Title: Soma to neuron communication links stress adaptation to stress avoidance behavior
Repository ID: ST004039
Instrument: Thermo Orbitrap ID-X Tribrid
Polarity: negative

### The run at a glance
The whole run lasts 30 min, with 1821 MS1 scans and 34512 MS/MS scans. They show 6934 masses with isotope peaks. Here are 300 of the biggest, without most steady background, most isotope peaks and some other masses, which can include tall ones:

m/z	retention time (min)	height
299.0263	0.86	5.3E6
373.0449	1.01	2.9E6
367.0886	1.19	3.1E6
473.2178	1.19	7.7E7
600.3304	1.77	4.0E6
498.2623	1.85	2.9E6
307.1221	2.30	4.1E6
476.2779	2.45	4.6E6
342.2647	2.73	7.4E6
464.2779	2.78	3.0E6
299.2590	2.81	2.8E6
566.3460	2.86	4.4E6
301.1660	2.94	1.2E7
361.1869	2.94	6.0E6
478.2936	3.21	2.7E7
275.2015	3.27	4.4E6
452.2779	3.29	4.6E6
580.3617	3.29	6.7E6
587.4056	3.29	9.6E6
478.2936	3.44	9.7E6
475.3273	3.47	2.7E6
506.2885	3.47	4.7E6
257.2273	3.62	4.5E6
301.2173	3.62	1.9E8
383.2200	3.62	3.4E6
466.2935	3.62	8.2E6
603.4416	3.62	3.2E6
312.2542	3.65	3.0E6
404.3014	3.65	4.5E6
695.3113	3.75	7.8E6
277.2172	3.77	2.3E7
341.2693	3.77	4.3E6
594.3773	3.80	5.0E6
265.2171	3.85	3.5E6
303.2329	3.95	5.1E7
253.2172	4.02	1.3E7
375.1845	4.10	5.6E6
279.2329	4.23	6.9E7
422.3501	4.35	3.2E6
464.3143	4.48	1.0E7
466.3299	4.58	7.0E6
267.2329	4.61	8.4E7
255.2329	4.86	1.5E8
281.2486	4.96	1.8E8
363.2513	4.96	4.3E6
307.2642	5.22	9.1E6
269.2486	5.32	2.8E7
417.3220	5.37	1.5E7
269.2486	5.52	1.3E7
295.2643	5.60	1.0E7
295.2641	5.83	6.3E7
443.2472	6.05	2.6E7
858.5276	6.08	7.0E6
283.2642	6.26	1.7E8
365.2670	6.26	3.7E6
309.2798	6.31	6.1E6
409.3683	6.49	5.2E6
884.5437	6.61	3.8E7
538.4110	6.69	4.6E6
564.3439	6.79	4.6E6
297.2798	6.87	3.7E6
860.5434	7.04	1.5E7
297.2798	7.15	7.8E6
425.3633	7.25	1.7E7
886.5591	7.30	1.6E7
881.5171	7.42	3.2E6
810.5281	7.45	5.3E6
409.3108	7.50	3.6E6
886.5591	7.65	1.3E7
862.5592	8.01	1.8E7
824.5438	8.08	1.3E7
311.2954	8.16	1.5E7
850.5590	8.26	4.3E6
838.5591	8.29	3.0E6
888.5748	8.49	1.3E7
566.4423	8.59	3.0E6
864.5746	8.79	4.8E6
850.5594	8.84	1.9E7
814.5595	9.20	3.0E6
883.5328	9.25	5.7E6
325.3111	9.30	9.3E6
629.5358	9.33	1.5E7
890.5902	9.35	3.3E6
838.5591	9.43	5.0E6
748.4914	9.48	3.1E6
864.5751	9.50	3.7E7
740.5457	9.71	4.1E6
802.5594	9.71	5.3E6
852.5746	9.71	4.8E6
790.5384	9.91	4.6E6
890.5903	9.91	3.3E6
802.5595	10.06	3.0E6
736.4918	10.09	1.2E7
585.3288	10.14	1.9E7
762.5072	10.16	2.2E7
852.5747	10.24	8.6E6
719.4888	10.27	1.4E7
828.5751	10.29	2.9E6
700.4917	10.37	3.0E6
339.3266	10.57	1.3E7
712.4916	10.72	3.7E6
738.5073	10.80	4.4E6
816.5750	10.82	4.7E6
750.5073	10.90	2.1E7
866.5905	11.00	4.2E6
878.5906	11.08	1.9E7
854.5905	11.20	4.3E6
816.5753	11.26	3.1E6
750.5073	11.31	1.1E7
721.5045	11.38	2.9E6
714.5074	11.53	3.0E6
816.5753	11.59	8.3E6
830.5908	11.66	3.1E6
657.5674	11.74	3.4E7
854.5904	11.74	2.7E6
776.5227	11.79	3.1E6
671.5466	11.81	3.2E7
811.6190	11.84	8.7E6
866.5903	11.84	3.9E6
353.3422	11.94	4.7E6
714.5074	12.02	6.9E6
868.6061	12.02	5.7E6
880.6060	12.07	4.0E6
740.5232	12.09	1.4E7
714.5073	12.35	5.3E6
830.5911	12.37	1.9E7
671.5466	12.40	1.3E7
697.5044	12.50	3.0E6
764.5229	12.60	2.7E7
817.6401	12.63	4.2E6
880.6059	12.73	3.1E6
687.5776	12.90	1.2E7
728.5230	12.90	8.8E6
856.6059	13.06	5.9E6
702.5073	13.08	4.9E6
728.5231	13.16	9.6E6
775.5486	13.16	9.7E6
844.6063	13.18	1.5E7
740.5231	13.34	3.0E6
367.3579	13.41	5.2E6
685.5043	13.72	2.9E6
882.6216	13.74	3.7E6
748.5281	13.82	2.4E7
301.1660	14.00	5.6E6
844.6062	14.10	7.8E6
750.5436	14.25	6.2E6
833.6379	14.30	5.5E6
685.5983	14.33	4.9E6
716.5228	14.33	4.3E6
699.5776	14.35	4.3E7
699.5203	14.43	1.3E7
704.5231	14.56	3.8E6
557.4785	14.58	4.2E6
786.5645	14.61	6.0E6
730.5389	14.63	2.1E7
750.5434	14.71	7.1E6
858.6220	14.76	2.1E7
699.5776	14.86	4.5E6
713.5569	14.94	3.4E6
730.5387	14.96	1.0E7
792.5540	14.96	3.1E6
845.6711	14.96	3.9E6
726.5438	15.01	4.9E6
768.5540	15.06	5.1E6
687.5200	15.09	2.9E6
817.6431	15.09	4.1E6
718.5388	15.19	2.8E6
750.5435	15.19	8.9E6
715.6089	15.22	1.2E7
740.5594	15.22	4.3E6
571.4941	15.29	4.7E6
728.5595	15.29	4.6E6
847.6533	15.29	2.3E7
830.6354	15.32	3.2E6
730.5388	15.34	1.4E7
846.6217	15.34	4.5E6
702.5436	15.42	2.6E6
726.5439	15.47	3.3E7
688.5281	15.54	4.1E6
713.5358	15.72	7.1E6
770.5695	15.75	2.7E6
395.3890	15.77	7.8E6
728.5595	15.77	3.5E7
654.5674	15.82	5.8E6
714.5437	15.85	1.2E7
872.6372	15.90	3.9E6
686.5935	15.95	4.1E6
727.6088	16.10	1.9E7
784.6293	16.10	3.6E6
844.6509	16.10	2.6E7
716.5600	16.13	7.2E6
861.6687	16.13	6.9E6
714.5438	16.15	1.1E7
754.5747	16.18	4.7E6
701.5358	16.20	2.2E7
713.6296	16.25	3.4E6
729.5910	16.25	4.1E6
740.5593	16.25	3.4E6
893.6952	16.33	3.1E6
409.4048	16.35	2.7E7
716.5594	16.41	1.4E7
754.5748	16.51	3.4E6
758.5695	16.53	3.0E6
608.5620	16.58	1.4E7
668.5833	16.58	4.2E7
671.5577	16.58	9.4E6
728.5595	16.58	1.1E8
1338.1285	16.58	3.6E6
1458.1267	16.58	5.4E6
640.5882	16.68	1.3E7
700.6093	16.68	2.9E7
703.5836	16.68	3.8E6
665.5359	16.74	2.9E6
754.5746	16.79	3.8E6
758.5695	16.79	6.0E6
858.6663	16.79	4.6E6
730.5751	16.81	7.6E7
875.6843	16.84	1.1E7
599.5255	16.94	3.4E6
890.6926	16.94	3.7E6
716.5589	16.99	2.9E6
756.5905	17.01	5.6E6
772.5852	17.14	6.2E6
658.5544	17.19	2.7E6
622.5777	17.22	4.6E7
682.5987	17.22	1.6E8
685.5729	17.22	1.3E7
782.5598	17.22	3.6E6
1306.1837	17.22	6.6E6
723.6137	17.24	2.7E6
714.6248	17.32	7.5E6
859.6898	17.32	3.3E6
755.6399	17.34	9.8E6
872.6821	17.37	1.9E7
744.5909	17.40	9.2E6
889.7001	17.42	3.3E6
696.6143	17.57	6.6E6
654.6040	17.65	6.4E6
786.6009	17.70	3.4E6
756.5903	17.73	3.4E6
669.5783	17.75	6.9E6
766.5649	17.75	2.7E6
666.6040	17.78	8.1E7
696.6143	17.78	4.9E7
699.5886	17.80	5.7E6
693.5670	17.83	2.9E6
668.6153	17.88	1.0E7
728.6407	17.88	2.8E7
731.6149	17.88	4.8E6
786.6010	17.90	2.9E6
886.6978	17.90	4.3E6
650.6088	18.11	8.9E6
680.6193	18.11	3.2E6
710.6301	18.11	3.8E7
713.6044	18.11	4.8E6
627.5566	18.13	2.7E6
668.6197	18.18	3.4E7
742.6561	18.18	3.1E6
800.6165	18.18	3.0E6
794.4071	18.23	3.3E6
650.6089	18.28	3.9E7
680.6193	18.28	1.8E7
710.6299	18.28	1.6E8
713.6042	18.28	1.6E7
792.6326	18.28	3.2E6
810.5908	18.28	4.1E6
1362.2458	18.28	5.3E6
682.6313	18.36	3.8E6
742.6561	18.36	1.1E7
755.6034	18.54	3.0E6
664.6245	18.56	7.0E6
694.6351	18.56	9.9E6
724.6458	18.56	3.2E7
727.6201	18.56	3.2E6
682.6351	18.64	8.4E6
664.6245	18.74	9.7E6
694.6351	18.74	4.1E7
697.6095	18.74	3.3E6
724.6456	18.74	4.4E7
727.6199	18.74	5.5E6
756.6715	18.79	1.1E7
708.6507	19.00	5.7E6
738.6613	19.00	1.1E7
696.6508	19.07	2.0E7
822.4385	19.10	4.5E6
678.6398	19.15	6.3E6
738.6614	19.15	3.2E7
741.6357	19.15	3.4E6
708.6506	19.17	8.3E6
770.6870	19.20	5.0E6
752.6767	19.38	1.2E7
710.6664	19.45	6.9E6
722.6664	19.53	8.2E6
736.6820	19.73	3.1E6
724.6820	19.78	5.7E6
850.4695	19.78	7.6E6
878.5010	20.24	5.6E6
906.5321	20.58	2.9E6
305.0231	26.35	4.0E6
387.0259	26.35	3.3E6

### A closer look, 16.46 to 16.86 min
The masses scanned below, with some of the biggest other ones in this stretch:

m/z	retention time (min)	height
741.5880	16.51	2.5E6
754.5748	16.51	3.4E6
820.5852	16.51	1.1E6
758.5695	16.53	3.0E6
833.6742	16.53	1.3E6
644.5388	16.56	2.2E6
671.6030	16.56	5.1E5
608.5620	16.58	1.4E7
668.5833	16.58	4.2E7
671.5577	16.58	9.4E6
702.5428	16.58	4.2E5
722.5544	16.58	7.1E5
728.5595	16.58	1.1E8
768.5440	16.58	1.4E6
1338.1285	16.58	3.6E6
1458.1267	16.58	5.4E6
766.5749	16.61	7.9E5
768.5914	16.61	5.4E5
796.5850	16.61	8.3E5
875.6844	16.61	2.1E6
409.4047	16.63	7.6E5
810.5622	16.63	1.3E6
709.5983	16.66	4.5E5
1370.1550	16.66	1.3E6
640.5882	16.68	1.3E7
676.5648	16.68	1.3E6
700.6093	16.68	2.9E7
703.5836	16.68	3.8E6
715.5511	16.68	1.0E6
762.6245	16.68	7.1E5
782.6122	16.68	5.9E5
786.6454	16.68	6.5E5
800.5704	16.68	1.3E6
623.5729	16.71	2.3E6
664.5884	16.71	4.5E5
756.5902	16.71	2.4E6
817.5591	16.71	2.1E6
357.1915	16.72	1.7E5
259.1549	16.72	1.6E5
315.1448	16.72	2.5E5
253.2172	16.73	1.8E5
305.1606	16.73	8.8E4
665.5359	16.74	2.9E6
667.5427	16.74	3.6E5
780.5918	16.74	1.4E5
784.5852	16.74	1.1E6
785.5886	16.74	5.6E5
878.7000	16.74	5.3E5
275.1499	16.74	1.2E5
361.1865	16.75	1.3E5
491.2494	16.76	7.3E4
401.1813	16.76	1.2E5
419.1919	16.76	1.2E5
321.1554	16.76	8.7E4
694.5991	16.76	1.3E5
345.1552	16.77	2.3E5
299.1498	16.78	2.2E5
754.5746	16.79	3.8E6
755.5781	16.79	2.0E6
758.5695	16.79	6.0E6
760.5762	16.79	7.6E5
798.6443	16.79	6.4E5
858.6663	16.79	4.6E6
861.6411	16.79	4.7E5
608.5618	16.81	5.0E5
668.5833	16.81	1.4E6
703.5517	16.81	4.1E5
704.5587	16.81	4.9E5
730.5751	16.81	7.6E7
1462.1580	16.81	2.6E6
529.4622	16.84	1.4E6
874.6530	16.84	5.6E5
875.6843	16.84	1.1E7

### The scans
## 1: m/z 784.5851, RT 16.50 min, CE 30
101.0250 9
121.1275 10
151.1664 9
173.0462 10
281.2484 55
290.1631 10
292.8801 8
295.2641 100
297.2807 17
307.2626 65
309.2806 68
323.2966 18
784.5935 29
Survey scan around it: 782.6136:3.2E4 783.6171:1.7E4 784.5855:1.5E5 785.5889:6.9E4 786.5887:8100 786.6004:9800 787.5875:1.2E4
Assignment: Ion C44H83NO8P-, likely [M-H]- of C44H84NO8P; structure open. Class: Glycerophospholipids.
Peak formulas, by exact mass: 101.0250: C4H5O3-; 173.0462: C7H9O5-; 281.2484: C18H33O2-; 295.2641: C19H35O2-; 297.2807: C19H37O2-; 309.2806: C20H37O2-; 784.5935: C44H83NO8P- (precursor)

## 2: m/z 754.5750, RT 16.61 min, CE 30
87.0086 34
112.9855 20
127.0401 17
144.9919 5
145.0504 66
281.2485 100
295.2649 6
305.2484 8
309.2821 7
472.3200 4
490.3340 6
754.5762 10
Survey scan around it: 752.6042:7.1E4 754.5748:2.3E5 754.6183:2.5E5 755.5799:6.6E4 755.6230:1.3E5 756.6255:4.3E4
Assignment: Tentatively the lipid PE O-38:3 (C43H82NO7P, [M-H]-). The spectrum may be mixed.
Peak formulas, by exact mass: 87.0086: C3H3O3-; 127.0401: C6H7O3-; 145.0504: C6H9O4-; 281.2485: C18H33O2-; 295.2649: C19H35O2-; 305.2484: C20H33O2-; 472.3200: C25H47NO5P-; 754.5762: C43H81NO7P- (precursor)

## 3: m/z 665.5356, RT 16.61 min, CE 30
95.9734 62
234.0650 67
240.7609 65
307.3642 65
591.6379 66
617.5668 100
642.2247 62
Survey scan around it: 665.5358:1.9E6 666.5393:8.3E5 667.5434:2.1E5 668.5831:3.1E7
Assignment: Reads as inorganic or metal-containing ion. A better scan would help confirm this.

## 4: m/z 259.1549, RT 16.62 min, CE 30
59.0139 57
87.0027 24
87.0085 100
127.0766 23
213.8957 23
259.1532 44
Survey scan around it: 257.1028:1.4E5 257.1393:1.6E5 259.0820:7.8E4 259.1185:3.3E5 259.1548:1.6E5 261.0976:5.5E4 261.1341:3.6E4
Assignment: Ion C13H23O5-, likely [M-H]- of C13H24O5; structure open. The spectrum may be mixed.
Peak formulas, by exact mass: 59.0139: C2H3O2-; 87.0085: C3H3O3-; 127.0766: C7H11O2-; 259.1532: C13H23O5- (precursor)

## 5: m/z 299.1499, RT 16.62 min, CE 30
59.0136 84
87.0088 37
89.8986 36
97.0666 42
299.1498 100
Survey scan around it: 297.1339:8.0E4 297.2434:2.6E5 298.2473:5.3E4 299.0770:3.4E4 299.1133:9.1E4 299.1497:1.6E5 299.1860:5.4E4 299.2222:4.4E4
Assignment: Tentative composition C15H23O6-. The spectrum may be mixed.
Peak formulas, by exact mass: 59.0136: C2H3O2-; 87.0088: C3H3O3-; 97.0666: C6H9O-; 299.1498: C15H23O6- (precursor)

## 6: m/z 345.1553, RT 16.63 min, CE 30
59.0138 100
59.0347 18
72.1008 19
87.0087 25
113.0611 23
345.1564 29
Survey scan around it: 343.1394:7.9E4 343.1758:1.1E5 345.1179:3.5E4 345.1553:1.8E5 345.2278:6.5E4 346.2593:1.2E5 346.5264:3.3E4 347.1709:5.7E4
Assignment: Tentative composition C16H25O8-.
Peak formulas, by exact mass: 59.0138: C2H3O2-; 87.0087: C3H3O3-; 113.0611: C6H9O2-; 345.1564: C16H25O8- (precursor)

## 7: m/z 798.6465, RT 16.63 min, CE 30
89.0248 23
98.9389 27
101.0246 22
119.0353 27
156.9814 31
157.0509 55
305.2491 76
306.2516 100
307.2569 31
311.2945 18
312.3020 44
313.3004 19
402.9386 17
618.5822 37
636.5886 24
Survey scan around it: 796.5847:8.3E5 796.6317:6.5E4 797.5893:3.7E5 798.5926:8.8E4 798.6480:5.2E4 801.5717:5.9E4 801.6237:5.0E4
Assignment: Tentative composition C46H88NO9-. A better scan would help confirm this. The spectrum may be mixed.

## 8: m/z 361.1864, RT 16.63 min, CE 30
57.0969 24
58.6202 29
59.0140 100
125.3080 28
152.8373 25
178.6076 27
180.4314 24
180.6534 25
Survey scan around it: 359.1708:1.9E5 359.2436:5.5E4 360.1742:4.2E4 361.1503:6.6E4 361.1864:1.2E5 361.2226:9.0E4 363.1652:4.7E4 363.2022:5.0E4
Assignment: The ion is C17H29O8-. A better scan would help confirm this. Much of the strong signal is not assigned to this ion. The spectrum may be mixed.

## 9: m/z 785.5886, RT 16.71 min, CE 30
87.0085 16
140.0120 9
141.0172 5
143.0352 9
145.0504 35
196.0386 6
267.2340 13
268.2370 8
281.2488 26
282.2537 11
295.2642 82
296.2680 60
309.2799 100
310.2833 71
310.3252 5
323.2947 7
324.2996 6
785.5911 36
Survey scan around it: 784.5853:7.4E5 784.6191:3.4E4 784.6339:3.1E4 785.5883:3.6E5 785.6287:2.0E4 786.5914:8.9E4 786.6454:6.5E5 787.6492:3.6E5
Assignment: Tentative composition C44H83NO8P-. What was isolated is the M+1 isotope of that ion.

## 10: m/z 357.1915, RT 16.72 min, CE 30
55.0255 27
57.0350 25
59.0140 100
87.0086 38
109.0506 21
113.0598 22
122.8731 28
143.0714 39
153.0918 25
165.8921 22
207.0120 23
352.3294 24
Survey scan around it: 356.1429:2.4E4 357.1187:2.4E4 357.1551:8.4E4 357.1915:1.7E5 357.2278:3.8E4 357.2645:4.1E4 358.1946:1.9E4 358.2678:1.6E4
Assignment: Tentative composition C18H29O7-. The spectrum may be mixed.
Peak formulas, by exact mass: 57.0350: C3H5O-; 59.0140: C2H3O2-; 87.0086: C3H3O3-; 109.0506: C3H9O4-; 143.0714: C7H11O3-; 153.0918: C9H13O2-

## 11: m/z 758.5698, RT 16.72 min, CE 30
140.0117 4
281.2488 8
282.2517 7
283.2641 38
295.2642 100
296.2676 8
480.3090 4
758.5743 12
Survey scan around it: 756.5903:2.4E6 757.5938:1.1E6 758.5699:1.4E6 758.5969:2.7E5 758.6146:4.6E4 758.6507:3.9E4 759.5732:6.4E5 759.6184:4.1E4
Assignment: Level 3: PE 18:0_19:1 | C42H82NO8P | [M-H]-.
Peak formulas, by exact mass: 140.0117: C2H7NO4P-; 281.2488: C18H33O2-; 283.2641: C18H35O2-; 295.2642: C19H35O2-; 758.5743: C42H81NO8P- (precursor)

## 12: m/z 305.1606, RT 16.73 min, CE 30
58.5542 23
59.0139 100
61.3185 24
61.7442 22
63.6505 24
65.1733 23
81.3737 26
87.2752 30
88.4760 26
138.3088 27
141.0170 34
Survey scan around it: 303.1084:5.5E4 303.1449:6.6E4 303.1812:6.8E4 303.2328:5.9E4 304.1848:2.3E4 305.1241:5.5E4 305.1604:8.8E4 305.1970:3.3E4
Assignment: Tentative composition C14H25O7-. A better scan would help confirm this. Much of the strong signal is not assigned to this ion.

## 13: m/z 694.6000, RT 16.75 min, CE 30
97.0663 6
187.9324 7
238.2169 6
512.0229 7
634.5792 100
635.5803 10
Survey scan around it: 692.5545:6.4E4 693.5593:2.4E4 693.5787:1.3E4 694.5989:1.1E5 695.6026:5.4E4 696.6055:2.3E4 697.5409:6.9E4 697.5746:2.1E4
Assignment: Reads as inorganic or metal-containing ion.

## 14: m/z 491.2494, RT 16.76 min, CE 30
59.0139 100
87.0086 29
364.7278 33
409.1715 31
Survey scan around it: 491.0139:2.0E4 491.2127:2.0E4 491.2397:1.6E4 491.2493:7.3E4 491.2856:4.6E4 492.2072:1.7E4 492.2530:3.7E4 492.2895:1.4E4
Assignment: Tentative composition C23H39O11-. Another ion of the same compound would help confirm this. The spectrum may be mixed.
Peak formulas, by exact mass: 59.0139: C2H3O2-; 87.0086: C3H3O3-; 409.1715: C17H29O11- loss of C6H10

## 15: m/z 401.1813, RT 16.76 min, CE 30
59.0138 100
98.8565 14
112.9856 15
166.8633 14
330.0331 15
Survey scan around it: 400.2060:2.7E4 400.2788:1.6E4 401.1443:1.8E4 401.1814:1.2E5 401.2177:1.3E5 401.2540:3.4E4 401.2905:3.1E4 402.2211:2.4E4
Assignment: Tentative composition C19H29O9-. The spectrum may be mixed.
Peak formulas, by exact mass: 59.0138: C2H3O2-

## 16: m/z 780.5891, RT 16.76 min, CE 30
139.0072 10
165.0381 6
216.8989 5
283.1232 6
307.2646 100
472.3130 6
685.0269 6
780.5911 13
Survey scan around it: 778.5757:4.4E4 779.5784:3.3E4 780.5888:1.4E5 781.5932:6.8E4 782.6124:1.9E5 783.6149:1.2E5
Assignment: Tentative composition C45H83NO7P-. A better scan would help confirm this.
Peak formulas, by exact mass: 307.2646: C20H35O2-; 780.5911: C45H83NO7P- (precursor)

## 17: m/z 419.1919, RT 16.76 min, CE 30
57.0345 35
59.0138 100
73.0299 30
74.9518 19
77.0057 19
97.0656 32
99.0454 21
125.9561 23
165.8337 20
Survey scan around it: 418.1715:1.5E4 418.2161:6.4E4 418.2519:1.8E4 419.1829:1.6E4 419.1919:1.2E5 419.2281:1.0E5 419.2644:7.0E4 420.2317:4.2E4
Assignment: The ion is C19H31O10-.
Peak formulas, by exact mass: 57.0345: C3H5O-; 59.0138: C2H3O2-; 73.0299: C3H5O2-; 97.0656: C6H9O-; 99.0454: C5H7O2-

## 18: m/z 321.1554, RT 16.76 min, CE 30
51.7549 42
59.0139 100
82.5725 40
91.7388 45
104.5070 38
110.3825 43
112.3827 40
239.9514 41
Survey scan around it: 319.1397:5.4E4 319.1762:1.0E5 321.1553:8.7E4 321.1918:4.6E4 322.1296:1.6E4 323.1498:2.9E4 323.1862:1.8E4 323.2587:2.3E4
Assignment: Tentative composition C14H25O8-. A better scan would help confirm this. Much of the strong signal is not assigned to this ion.

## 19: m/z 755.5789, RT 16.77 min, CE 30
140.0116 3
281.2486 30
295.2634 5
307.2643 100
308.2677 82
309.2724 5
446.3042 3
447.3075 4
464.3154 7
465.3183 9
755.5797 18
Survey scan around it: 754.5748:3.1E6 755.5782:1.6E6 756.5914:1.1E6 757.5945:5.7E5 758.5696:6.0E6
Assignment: Likely the lipid PE O-38:3 (C43H82NO7P, [M-H]-). What was isolated is the M+1 isotope of that ion.

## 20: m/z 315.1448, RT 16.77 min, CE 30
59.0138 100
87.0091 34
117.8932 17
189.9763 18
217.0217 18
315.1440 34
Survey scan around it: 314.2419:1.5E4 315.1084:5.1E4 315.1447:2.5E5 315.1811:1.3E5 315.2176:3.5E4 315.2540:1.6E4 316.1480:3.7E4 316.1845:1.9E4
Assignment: Tentative composition C15H23O7-.
Peak formulas, by exact mass: 59.0138: C2H3O2-; 87.0091: C3H3O3-; 315.1440: C15H23O7- (precursor)

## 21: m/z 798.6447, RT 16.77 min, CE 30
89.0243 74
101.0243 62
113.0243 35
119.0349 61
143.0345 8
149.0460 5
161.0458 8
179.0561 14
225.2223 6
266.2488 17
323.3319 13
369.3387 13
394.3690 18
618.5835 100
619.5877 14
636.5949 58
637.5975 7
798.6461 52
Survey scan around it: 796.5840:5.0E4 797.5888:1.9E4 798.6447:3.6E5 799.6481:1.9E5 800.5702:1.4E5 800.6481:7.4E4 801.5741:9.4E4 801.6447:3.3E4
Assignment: [M-H]- of HexCer 40:1;O3, C46H89NO9.
Peak formulas, by exact mass: 89.0243: C3H5O3-; 101.0243: C4H5O3-; 113.0243: C5H5O3-; 119.0349: C4H7O4-; 143.0345: C6H7O4-; 149.0460: C5H9O5-; 161.0458: C6H9O5-; 179.0561: C6H11O6-; 225.2223: C15H29O-; 266.2488: C17H32NO-; 323.3319: C22H43O-; 394.3690: C25H48NO2-; 618.5835: C40H76NO3-; 636.5949: C40H78NO4-; 798.6461: C46H88NO9- (precursor)

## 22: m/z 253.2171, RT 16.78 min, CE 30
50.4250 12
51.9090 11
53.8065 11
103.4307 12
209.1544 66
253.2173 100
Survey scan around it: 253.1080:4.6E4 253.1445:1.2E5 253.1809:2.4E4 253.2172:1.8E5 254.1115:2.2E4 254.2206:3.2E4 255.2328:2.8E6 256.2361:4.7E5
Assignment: The ion is C16H29O2-. A better scan would help confirm this. The spectrum may be mixed.
Peak formulas, by exact mass: 209.1544: C13H21O2- loss of C3H8; 253.2173: C16H29O2- (precursor)

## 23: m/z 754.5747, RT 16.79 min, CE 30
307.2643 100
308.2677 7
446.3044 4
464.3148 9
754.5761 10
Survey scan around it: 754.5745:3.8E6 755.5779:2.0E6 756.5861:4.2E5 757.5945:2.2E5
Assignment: The ion is C43H81NO7P-. Class: Glycerophospholipids.
Peak formulas, by exact mass: 307.2643: C20H35O2-; 446.3044: C23H45NO5P-; 464.3148: C23H47NO6P-; 754.5761: C43H81NO7P- (precursor)

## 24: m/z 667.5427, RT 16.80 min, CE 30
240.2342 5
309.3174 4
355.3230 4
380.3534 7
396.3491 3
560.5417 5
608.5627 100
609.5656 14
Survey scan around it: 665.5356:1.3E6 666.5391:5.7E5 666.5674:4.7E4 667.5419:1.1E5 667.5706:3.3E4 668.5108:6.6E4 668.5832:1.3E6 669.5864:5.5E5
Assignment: Reads as inorganic or metal-containing ion.

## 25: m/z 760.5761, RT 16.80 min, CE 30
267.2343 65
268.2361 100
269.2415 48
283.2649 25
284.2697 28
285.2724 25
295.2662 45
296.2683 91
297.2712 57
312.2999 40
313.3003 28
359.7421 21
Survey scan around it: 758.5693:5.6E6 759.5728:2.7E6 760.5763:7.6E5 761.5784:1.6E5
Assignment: The ion is C42H81NO8P-. What was isolated is the M+2 isotope of that ion.

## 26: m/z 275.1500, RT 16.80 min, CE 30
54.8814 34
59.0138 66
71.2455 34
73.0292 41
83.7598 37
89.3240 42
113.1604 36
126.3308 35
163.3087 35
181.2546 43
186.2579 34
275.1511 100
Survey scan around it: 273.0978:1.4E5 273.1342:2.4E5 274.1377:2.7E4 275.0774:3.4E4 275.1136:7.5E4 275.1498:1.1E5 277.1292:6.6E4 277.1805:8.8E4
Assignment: The ion is C13H23O6-. A better scan would help confirm this. Much of the strong signal is not assigned to this ion. The spectrum may be mixed.

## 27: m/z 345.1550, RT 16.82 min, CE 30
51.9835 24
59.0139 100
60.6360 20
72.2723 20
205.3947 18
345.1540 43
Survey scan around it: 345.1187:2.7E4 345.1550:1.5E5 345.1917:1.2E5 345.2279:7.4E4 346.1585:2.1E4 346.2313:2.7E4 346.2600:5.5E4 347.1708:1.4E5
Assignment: The ion is C16H25O8-. A better scan would help confirm this. The spectrum may be mixed.
Peak formulas, by exact mass: 59.0139: C2H3O2-; 345.1540: C16H25O8- (precursor)

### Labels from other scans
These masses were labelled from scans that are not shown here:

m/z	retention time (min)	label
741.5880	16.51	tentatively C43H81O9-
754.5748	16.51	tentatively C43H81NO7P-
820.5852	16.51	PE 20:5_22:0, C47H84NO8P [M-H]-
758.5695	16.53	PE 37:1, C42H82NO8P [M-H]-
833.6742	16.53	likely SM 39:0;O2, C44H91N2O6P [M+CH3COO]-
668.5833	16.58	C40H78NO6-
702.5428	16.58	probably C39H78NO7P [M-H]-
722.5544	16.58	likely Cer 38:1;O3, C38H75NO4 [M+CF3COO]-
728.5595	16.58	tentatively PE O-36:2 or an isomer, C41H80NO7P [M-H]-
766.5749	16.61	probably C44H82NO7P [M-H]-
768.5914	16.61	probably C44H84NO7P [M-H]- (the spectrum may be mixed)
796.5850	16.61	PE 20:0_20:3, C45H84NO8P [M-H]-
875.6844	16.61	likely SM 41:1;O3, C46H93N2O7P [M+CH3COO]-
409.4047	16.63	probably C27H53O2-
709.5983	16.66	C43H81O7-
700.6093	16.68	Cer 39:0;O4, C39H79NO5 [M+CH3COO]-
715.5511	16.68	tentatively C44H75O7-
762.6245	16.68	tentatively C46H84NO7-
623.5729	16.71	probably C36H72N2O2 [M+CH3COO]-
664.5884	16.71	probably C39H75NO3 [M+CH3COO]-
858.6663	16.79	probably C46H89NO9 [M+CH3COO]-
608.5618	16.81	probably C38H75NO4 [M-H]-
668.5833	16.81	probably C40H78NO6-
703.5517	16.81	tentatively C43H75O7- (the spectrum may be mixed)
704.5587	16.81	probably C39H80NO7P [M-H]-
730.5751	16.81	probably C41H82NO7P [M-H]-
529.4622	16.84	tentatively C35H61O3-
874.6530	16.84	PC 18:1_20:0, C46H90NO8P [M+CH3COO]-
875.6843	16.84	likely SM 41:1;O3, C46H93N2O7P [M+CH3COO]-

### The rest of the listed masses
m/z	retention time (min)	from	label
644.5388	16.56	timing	probably [M+Cl]- of the molecule that gives 722.5544 (likely Cer 38:1;O3)
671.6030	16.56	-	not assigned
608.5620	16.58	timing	probably [M-H]- of the molecule that gives 722.5544 (likely Cer 38:1;O3)
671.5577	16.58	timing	probably [M+NO3]- of the molecule that gives 722.5544 (likely Cer 38:1;O3)
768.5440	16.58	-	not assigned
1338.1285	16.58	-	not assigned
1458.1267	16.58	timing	probably [2M-H]- of the molecule that gives 728.5595 (tentatively PE O-36:2 or an isomer)
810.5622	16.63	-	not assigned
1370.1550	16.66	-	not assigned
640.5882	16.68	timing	probably [M-H]- of the molecule that gives 700.6093 (Cer 39:0;O4)
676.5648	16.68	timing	probably [M+Cl]- of the molecule that gives 700.6093 (Cer 39:0;O4)
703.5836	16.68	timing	probably [M+NO3]- of the molecule that gives 700.6093 (Cer 39:0;O4)
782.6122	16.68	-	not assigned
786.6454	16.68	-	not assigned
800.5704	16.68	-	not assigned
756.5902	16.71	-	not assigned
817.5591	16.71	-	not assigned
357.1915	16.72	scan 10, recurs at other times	tentatively C18H29O7- (the spectrum may be mixed) (perhaps background, or a peak's tail)
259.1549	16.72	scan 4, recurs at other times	probably C13H24O5 [M-H]- (the spectrum may be mixed) (perhaps background, or a peak's tail)
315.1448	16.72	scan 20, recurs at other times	tentatively C15H23O7- (perhaps background, or a peak's tail)
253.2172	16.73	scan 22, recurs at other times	probably C16H29O2- (the spectrum may be mixed) (perhaps background, or a peak's tail)
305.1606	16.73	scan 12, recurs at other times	tentatively C14H25O7- (the spectrum may be mixed) (perhaps background, or a peak's tail)
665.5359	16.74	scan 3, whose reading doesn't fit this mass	not assigned
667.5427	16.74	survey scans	probably an isotope peak of 665.5359
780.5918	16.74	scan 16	tentatively C45H83NO7P-
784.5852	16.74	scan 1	probably C44H84NO8P [M-H]-
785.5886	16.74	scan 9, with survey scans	probably an isotope peak of 784.5852
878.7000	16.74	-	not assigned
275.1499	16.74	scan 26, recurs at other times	probably C13H23O6- (the spectrum may be mixed) (perhaps background, or a peak's tail)
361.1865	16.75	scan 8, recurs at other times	probably C17H29O8- (the spectrum may be mixed) (perhaps background, or a peak's tail)
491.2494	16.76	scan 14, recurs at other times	tentatively C23H39O11- (the spectrum may be mixed) (perhaps background, or a peak's tail)
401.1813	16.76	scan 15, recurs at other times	tentatively C19H29O9- (the spectrum may be mixed) (perhaps background, or a peak's tail)
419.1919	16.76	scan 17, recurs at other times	C19H31O10- (perhaps background, or a peak's tail)
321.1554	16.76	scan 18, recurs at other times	tentatively C14H25O8- (the spectrum may be mixed) (perhaps background, or a peak's tail)
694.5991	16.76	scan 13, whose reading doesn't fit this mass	not assigned
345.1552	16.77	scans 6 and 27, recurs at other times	tentatively C16H25O8- (perhaps background, or a peak's tail)
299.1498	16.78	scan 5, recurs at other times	tentatively C15H23O6- (the spectrum may be mixed) (perhaps background, or a peak's tail)
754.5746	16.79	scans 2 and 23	tentatively PE O-38:3, C43H82NO7P [M-H]- (the spectrum may be mixed)
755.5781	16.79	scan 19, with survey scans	probably an isotope peak of 754.5746
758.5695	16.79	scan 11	PE 18:0_19:1, C42H82NO8P [M-H]-
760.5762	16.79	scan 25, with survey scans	probably an isotope peak of 758.5695
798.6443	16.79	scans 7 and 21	HexCer 40:1;O3, C46H89NO9 [M-H]-
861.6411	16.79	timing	probably [M+NO3]- of the molecule that gives 798.6443 (HexCer 40:1;O3)
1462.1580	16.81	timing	probably [2M-H]- of the molecule that gives 730.5751 (C41H82NO7P)

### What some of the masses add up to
- At 16.58 min, 4 masses probably come from one molecule, likely Cer 38:1;O3 (C38H75NO4): 722.5544 [M+CF3COO]-, 608.5620 [M-H]-, 644.5388 [M+Cl]- and 671.5577 [M+NO3]-.
- At 16.58 min, 2 masses probably come from one molecule, tentatively PE O-36:2 or an isomer (C41H80NO7P): 728.5595 [M-H]- and 1458.1267 [2M-H]-.
- At 16.68 min, 4 masses probably come from one molecule, Cer 39:0;O4 (C39H79NO5): 700.6093 [M+CH3COO]-, 640.5882 [M-H]-, 676.5648 [M+Cl]- and 703.5836 [M+NO3]-.
- At 16.79 min, 2 masses probably come from one molecule, HexCer 40:1;O3 (C46H89NO9): 798.6443 [M-H]- and 861.6411 [M+NO3]-.
- At 16.81 min, 2 masses probably come from one molecule, C41H82NO7P: 730.5751 [M-H]- and 1462.1580 [2M-H]-.